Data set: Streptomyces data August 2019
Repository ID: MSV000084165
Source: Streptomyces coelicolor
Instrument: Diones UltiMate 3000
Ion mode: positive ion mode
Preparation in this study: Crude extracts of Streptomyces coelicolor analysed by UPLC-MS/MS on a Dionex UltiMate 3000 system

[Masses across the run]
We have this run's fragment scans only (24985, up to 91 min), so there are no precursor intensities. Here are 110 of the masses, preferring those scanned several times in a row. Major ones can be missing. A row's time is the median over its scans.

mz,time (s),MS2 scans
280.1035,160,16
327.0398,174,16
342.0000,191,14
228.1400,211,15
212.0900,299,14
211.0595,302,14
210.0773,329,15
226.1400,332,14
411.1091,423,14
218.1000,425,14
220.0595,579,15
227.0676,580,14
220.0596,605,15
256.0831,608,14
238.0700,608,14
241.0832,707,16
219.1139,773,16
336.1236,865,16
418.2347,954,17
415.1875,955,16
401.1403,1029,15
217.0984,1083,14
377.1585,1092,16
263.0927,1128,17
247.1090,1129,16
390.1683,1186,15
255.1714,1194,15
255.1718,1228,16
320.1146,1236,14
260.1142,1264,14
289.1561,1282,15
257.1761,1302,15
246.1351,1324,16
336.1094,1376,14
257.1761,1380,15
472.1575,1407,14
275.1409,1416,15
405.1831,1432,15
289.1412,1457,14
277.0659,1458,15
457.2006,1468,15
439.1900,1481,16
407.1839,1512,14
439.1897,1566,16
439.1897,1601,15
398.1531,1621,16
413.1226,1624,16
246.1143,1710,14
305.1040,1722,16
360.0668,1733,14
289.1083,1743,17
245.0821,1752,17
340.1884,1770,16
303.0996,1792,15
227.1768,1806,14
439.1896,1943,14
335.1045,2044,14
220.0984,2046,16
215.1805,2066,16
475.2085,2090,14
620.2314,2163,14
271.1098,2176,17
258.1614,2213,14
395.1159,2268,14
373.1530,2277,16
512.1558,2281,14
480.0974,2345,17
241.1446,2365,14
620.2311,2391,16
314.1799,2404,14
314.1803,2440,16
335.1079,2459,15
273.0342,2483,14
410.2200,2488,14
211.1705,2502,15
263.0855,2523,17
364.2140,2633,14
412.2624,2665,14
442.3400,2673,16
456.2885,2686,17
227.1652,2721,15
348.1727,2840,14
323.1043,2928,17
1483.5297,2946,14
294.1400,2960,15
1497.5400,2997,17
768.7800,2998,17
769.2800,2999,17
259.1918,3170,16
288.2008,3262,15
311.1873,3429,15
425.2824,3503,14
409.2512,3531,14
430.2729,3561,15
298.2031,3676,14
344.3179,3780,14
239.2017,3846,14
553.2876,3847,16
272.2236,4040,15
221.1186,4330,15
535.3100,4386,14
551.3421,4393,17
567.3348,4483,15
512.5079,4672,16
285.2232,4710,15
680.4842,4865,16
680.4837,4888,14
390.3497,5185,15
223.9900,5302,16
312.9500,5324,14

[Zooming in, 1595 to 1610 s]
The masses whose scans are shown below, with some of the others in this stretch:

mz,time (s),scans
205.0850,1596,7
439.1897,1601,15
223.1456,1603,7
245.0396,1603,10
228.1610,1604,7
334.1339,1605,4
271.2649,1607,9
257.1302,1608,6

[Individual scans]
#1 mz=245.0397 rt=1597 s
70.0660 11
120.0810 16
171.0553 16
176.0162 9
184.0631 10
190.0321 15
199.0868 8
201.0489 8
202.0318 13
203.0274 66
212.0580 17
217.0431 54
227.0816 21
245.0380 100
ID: C12H9N2O2S+; most likely C12H8N2O2S as [M+H]+. No structure assigned. Estimated probability 0.78.
Assigned peaks: 171.0553 C10H7N2O+ (loss of C2H2OS); 176.0162 C9H6NOS+ (loss of C3H3NO); 184.0631 C11H8N2O+•; 190.0321 C10H8NOS+ (loss of C2HNO); 201.0489 C11H9N2S+ (loss of CO2); 202.0318 C11H8NOS+ (loss of HNCO); 203.0274 C10H7N2OS+ (loss of C2H2O); 212.0580 C12H8N2O2+•; 217.0431 C11H9N2OS+ (loss of CO); 245.0380 precursor

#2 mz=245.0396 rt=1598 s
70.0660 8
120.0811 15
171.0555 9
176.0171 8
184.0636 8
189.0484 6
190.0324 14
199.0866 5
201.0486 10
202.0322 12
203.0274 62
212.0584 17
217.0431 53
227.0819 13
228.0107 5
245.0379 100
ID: C12H9N2O2S+; most likely C12H8N2O2S as [M+H]+. No structure assigned. Estimated probability 0.79.
Assigned peaks: 171.0555 C10H7N2O+ (loss of C2H2OS); 176.0171 C9H6NOS+ (loss of C3H3NO); 184.0636 C11H8N2O+•; 189.0484 C10H9N2S+ (loss of C2O2); 190.0324 C10H8NOS+ (loss of C2HNO); 201.0486 C11H9N2S+ (loss of CO2); 202.0322 C11H8NOS+ (loss of HNCO); 203.0274 C10H7N2OS+ (loss of C2H2O); 212.0584 C12H8N2O2+•; 217.0431 C11H9N2OS+ (loss of CO); 245.0379 precursor

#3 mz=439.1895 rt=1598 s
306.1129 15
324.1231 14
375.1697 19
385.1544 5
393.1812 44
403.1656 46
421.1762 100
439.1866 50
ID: Best ion formula, uncertain: C24H27N2O6+. Estimated probability 0.57.
Assigned peaks: 306.1129 C19H16NO3+; 324.1231 C19H18NO4+; 375.1697 C23H23N2O3+ (loss of CH2O2 + H2O); 385.1544 C24H21N2O3+ (loss of 3 H2O); 393.1812 C23H25N2O4+ (loss of CH2O2); 403.1656 C24H23N2O4+ (loss of 2 H2O); 421.1762 C24H25N2O5+ (loss of H2O); 439.1866 precursor

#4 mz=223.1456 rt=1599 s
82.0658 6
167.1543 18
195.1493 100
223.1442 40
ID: Composition C12H19N2O2+; not identified further. Estimated probability 1.00. Likely class: Carboxylic acids and derivatives.
Assigned peaks: 82.0658 C5H8N+; 167.1543 C10H19N2+ (loss of C2O2); 195.1493 C11H19N2O+ (loss of CO); 223.1442 precursor

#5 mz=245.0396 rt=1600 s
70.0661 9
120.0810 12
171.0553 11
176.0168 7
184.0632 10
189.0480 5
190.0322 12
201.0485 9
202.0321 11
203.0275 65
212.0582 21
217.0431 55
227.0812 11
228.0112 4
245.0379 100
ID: C12H9N2O2S+; most likely C12H8N2O2S as [M+H]+. No structure assigned. Estimated probability 0.79.
Assigned peaks: 171.0553 C10H7N2O+ (loss of C2H2OS); 176.0168 C9H6NOS+ (loss of C3H3NO); 184.0632 C11H8N2O+•; 189.0480 C10H9N2S+ (loss of C2O2); 190.0322 C10H8NOS+ (loss of C2HNO); 201.0485 C11H9N2S+ (loss of CO2); 202.0321 C11H8NOS+ (loss of HNCO); 203.0275 C10H7N2OS+ (loss of C2H2O); 212.0582 C12H8N2O2+•; 217.0431 C11H9N2OS+ (loss of CO); 245.0379 precursor

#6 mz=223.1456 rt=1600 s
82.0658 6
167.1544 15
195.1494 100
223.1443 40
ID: Composition C12H19N2O2+; not identified further. Estimated probability 1.00. Likely class: Carboxylic acids and derivatives.
Assigned peaks: 82.0658 C5H8N+; 167.1544 C10H19N2+ (loss of C2O2); 195.1494 C11H19N2O+ (loss of CO); 223.1443 precursor

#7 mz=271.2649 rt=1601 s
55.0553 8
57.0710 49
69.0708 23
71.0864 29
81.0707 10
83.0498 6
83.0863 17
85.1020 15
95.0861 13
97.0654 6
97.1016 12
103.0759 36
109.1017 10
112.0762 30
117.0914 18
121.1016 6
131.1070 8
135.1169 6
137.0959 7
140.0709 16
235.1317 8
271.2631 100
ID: C17H35O2+; most likely C17H34O2 as [M+H]+. No structure assigned. Estimated probability 0.97. Likely class: Fatty Acyls.
Assigned peaks: 55.0553 C4H7+; 57.0710 C4H9+; 69.0708 C5H9+; 71.0864 C5H11+; 81.0707 C6H9+; 83.0498 C5H7O+; 83.0863 C6H11+; 85.1020 C6H13+; 95.0861 C7H11+; 97.0654 C6H9O+; 97.1016 C7H13+; 103.0759 C5H11O2+; 109.1017 C8H13+; 117.0914 C6H13O2+; 121.1016 C9H13+; 131.1070 C7H15O2+; 135.1169 C10H15+; 271.2631 precursor
Structure candidates for C17H34O2 [M+H]+, most likely first: Methyl hexadecanoate, CCCCCCCCCCCCCCCC(=O)OC: 0.37; none of these: 0.63

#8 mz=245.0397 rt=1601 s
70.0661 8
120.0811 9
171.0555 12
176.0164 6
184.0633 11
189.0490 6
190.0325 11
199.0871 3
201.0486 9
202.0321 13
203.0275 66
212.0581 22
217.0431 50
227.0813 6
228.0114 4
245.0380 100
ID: C12H9N2O2S+; most likely C12H8N2O2S as [M+H]+. No structure assigned. Estimated probability 0.79.
Assigned peaks: 171.0555 C10H7N2O+ (loss of C2H2OS); 176.0164 C9H6NOS+ (loss of C3H3NO); 184.0633 C11H8N2O+•; 189.0490 C10H9N2S+ (loss of C2O2); 190.0325 C10H8NOS+ (loss of C2HNO); 201.0486 C11H9N2S+ (loss of CO2); 202.0321 C11H8NOS+ (loss of HNCO); 203.0275 C10H7N2OS+ (loss of C2H2O); 212.0581 C12H8N2O2+•; 217.0431 C11H9N2OS+ (loss of CO); 245.0380 precursor

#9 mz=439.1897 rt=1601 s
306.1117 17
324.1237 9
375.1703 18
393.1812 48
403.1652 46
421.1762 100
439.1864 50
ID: Best ion formula, uncertain: C24H27N2O6+. Estimated probability 0.57.
Assigned peaks: 306.1117 C19H16NO3+; 324.1237 C19H18NO4+; 375.1703 C23H23N2O3+ (loss of CH2O2 + H2O); 393.1812 C23H25N2O4+ (loss of CH2O2); 403.1652 C24H23N2O4+ (loss of 2 H2O); 421.1762 C24H25N2O5+ (loss of H2O); 439.1864 precursor

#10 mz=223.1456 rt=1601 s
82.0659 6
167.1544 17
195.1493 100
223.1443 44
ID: Composition C12H19N2O2+; not identified further. Estimated probability 1.00. Likely class: Carboxylic acids and derivatives.
Assigned peaks: 82.0659 C5H8N+; 167.1544 C10H19N2+ (loss of C2O2); 195.1493 C11H19N2O+ (loss of CO); 223.1443 precursor

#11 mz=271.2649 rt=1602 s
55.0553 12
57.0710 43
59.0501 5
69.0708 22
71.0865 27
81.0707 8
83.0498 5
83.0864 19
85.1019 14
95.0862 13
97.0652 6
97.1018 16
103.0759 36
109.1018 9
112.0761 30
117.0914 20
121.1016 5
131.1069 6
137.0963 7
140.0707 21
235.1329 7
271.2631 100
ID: C17H35O2+; most likely C17H34O2 as [M+H]+. No structure assigned. Estimated probability 0.96. Likely class: Fatty Acyls.
Assigned peaks: 55.0553 C4H7+; 57.0710 C4H9+; 59.0501 C3H7O+; 69.0708 C5H9+; 71.0865 C5H11+; 81.0707 C6H9+; 83.0498 C5H7O+; 83.0864 C6H11+; 85.1019 C6H13+; 95.0862 C7H11+; 97.0652 C6H9O+; 97.1018 C7H13+; 103.0759 C5H11O2+; 109.1018 C8H13+; 117.0914 C6H13O2+; 121.1016 C9H13+; 131.1069 C7H15O2+; 271.2631 precursor
Structure candidates for C17H34O2 [M+H]+, most likely first: Methyl hexadecanoate, CCCCCCCCCCCCCCCC(=O)OC: 0.37; none of these: 0.63

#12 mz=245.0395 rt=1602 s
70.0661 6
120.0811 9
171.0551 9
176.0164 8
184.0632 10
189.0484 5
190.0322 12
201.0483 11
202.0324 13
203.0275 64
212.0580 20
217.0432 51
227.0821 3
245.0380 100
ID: C12H9N2O2S+; most likely C12H8N2O2S as [M+H]+. No structure assigned. Estimated probability 0.79.
Assigned peaks: 171.0551 C10H7N2O+ (loss of C2H2OS); 176.0164 C9H6NOS+ (loss of C3H3NO); 184.0632 C11H8N2O+•; 189.0484 C10H9N2S+ (loss of C2O2); 190.0322 C10H8NOS+ (loss of C2HNO); 201.0483 C11H9N2S+ (loss of CO2); 202.0324 C11H8NOS+ (loss of HNCO); 203.0275 C10H7N2OS+ (loss of C2H2O); 212.0580 C12H8N2O2+•; 217.0432 C11H9N2OS+ (loss of CO); 245.0380 precursor

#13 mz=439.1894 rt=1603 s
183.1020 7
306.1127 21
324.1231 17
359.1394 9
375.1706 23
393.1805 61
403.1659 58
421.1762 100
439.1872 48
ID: Best ion formula, uncertain: C24H27N2O6+. Estimated probability 0.57.
Assigned peaks: 183.1020 C10H15O3+; 306.1127 C19H16NO3+; 324.1231 C19H18NO4+; 359.1394 C22H19N2O3+; 375.1706 C23H23N2O3+ (loss of CH2O2 + H2O); 393.1805 C23H25N2O4+ (loss of CH2O2); 403.1659 C24H23N2O4+ (loss of 2 H2O); 421.1762 C24H25N2O5+ (loss of H2O); 439.1872 precursor

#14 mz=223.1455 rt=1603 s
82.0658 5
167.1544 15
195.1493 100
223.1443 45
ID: Composition C12H19N2O2+; not identified further. Estimated probability 1.00.
Assigned peaks: 82.0658 C5H8N+; 167.1544 C10H19N2+ (loss of C2O2); 195.1493 C11H19N2O+ (loss of CO); 223.1443 precursor

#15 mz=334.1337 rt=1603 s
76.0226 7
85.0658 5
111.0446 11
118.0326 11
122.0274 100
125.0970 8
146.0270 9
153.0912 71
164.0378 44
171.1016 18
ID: C14H24NO6S+; most likely C14H23NO6S as [M+H]+. No structure assigned. Estimated probability 0.97. Likely class: Carboxylic acids and derivatives.
Assigned peaks: 76.0226 C2H6NS+; 85.0658 C5H9O+; 111.0446 C6H7O2+; 118.0326 C4H8NOS+; 122.0274 C3H8NO2S+; 125.0970 C8H13O+; 146.0270 C5H8NO2S+; 153.0912 C9H13O2+; 164.0378 C5H10NO3S+; 171.1016 C9H15O3+

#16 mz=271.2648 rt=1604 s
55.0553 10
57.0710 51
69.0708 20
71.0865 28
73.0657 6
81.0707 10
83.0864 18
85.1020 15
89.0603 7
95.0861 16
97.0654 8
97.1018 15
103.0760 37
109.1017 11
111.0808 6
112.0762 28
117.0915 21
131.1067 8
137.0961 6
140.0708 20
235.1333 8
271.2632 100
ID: C17H35O2+; most likely C17H34O2 as [M+H]+. No structure assigned. Estimated probability 0.96. Likely class: Fatty Acyls.
Assigned peaks: 55.0553 C4H7+; 57.0710 C4H9+; 69.0708 C5H9+; 71.0865 C5H11+; 73.0657 C4H9O+; 81.0707 C6H9+; 83.0864 C6H11+; 85.1020 C6H13+; 95.0861 C7H11+; 97.0654 C6H9O+; 97.1018 C7H13+; 103.0760 C5H11O2+; 109.1017 C8H13+; 111.0808 C7H11O+; 117.0915 C6H13O2+; 131.1067 C7H15O2+; 271.2632 precursor
Structure candidates for C17H34O2 [M+H]+, most likely first: Methyl hexadecanoate, CCCCCCCCCCCCCCCC(=O)OC: 0.37; none of these: 0.63

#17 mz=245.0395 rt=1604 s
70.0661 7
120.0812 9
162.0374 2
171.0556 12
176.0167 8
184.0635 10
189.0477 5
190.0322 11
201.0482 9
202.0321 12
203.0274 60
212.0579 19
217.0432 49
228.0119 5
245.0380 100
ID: C12H9N2O2S+; most likely C12H8N2O2S as [M+H]+. No structure assigned. Estimated probability 0.79.
Assigned peaks: 162.0374 C9H8NS+ (loss of C3HNO2); 171.0556 C10H7N2O+ (loss of C2H2OS); 176.0167 C9H6NOS+ (loss of C3H3NO); 184.0635 C11H8N2O+•; 189.0477 C10H9N2S+ (loss of C2O2); 190.0322 C10H8NOS+ (loss of C2HNO); 201.0482 C11H9N2S+ (loss of CO2); 202.0321 C11H8NOS+ (loss of HNCO); 203.0274 C10H7N2OS+ (loss of C2H2O); 212.0579 C12H8N2O2+•; 217.0432 C11H9N2OS+ (loss of CO); 245.0380 precursor

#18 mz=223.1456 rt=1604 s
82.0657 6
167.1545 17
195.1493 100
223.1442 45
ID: Composition C12H19N2O2+; not identified further. Estimated probability 0.90.
Assigned peaks: 82.0657 C5H8N+; 167.1545 C10H19N2+ (loss of C2O2); 195.1493 C11H19N2O+ (loss of CO); 223.1442 precursor

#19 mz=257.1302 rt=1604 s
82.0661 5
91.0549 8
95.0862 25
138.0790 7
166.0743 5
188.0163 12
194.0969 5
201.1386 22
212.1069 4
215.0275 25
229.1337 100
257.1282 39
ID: Composition C15H17N2O2+; not identified further. Estimated probability 1.00. Likely class: Carboxylic acids and derivatives.
Assigned peaks: 82.0661 C5H8N+; 91.0549 C7H7+; 95.0862 C7H11+; 194.0969 C14H12N+ (loss of CH5NO2); 201.1386 C13H17N2+ (loss of C2O2); 212.1069 C14H14NO+ (loss of CH3NO); 229.1337 C14H17N2O+ (loss of CO); 257.1282 precursor

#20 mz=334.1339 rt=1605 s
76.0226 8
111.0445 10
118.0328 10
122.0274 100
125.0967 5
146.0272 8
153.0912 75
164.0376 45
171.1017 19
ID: C14H24NO6S+; most likely C14H23NO6S as [M+H]+. No structure assigned. Estimated probability 0.97. Likely class: Carboxylic acids and derivatives.
Assigned peaks: 76.0226 C2H6NS+; 111.0445 C6H7O2+; 118.0328 C4H8NOS+; 122.0274 C3H8NO2S+; 125.0967 C8H13O+; 146.0272 C5H8NO2S+; 153.0912 C9H13O2+; 164.0376 C5H10NO3S+; 171.1017 C9H15O3+

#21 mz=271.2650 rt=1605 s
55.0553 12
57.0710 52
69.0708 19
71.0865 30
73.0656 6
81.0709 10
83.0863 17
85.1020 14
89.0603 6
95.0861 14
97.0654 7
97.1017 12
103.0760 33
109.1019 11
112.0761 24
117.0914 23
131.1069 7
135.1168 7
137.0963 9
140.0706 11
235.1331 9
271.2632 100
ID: C17H35O2+; most likely C17H34O2 as [M+H]+. No structure assigned. Estimated probability 0.97. Likely class: Fatty Acyls.
Assigned peaks: 55.0553 C4H7+; 57.0710 C4H9+; 69.0708 C5H9+; 71.0865 C5H11+; 73.0656 C4H9O+; 81.0709 C6H9+; 83.0863 C6H11+; 85.1020 C6H13+; 95.0861 C7H11+; 97.0654 C6H9O+; 97.1017 C7H13+; 103.0760 C5H11O2+; 109.1019 C8H13+; 117.0914 C6H13O2+; 131.1069 C7H15O2+; 135.1168 C10H15+; 271.2632 precursor
Structure candidates for C17H34O2 [M+H]+, most likely first: Methyl hexadecanoate, CCCCCCCCCCCCCCCC(=O)OC: 0.38; none of these: 0.62

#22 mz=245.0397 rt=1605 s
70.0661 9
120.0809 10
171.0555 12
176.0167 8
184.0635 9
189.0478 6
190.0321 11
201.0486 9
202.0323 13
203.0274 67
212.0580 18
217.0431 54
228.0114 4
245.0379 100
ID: C12H9N2O2S+; most likely C12H8N2O2S as [M+H]+. No structure assigned. Estimated probability 0.72.
Assigned peaks: 171.0555 C10H7N2O+ (loss of C2H2OS); 176.0167 C9H6NOS+ (loss of C3H3NO); 184.0635 C11H8N2O+•; 189.0478 C10H9N2S+ (loss of C2O2); 190.0321 C10H8NOS+ (loss of C2HNO); 201.0486 C11H9N2S+ (loss of CO2); 202.0323 C11H8NOS+ (loss of HNCO); 203.0274 C10H7N2OS+ (loss of C2H2O); 212.0580 C12H8N2O2+•; 217.0431 C11H9N2OS+ (loss of CO); 245.0379 precursor

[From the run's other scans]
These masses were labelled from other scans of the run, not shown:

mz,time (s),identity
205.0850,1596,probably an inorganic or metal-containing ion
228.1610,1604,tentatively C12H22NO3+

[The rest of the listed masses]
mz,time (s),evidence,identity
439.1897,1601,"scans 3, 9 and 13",tentatively C24H27N2O6+
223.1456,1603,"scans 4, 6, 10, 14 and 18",C12H19N2O2+
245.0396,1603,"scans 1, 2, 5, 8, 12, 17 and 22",probably C12H8N2O2S [M+H]+
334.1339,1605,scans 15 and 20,probably C14H23NO6S [M+H]+
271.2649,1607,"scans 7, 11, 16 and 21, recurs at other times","probably C17H34O2 [M+H]+ (perhaps background, or a peak's tail)"
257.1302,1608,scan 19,C15H17N2O2+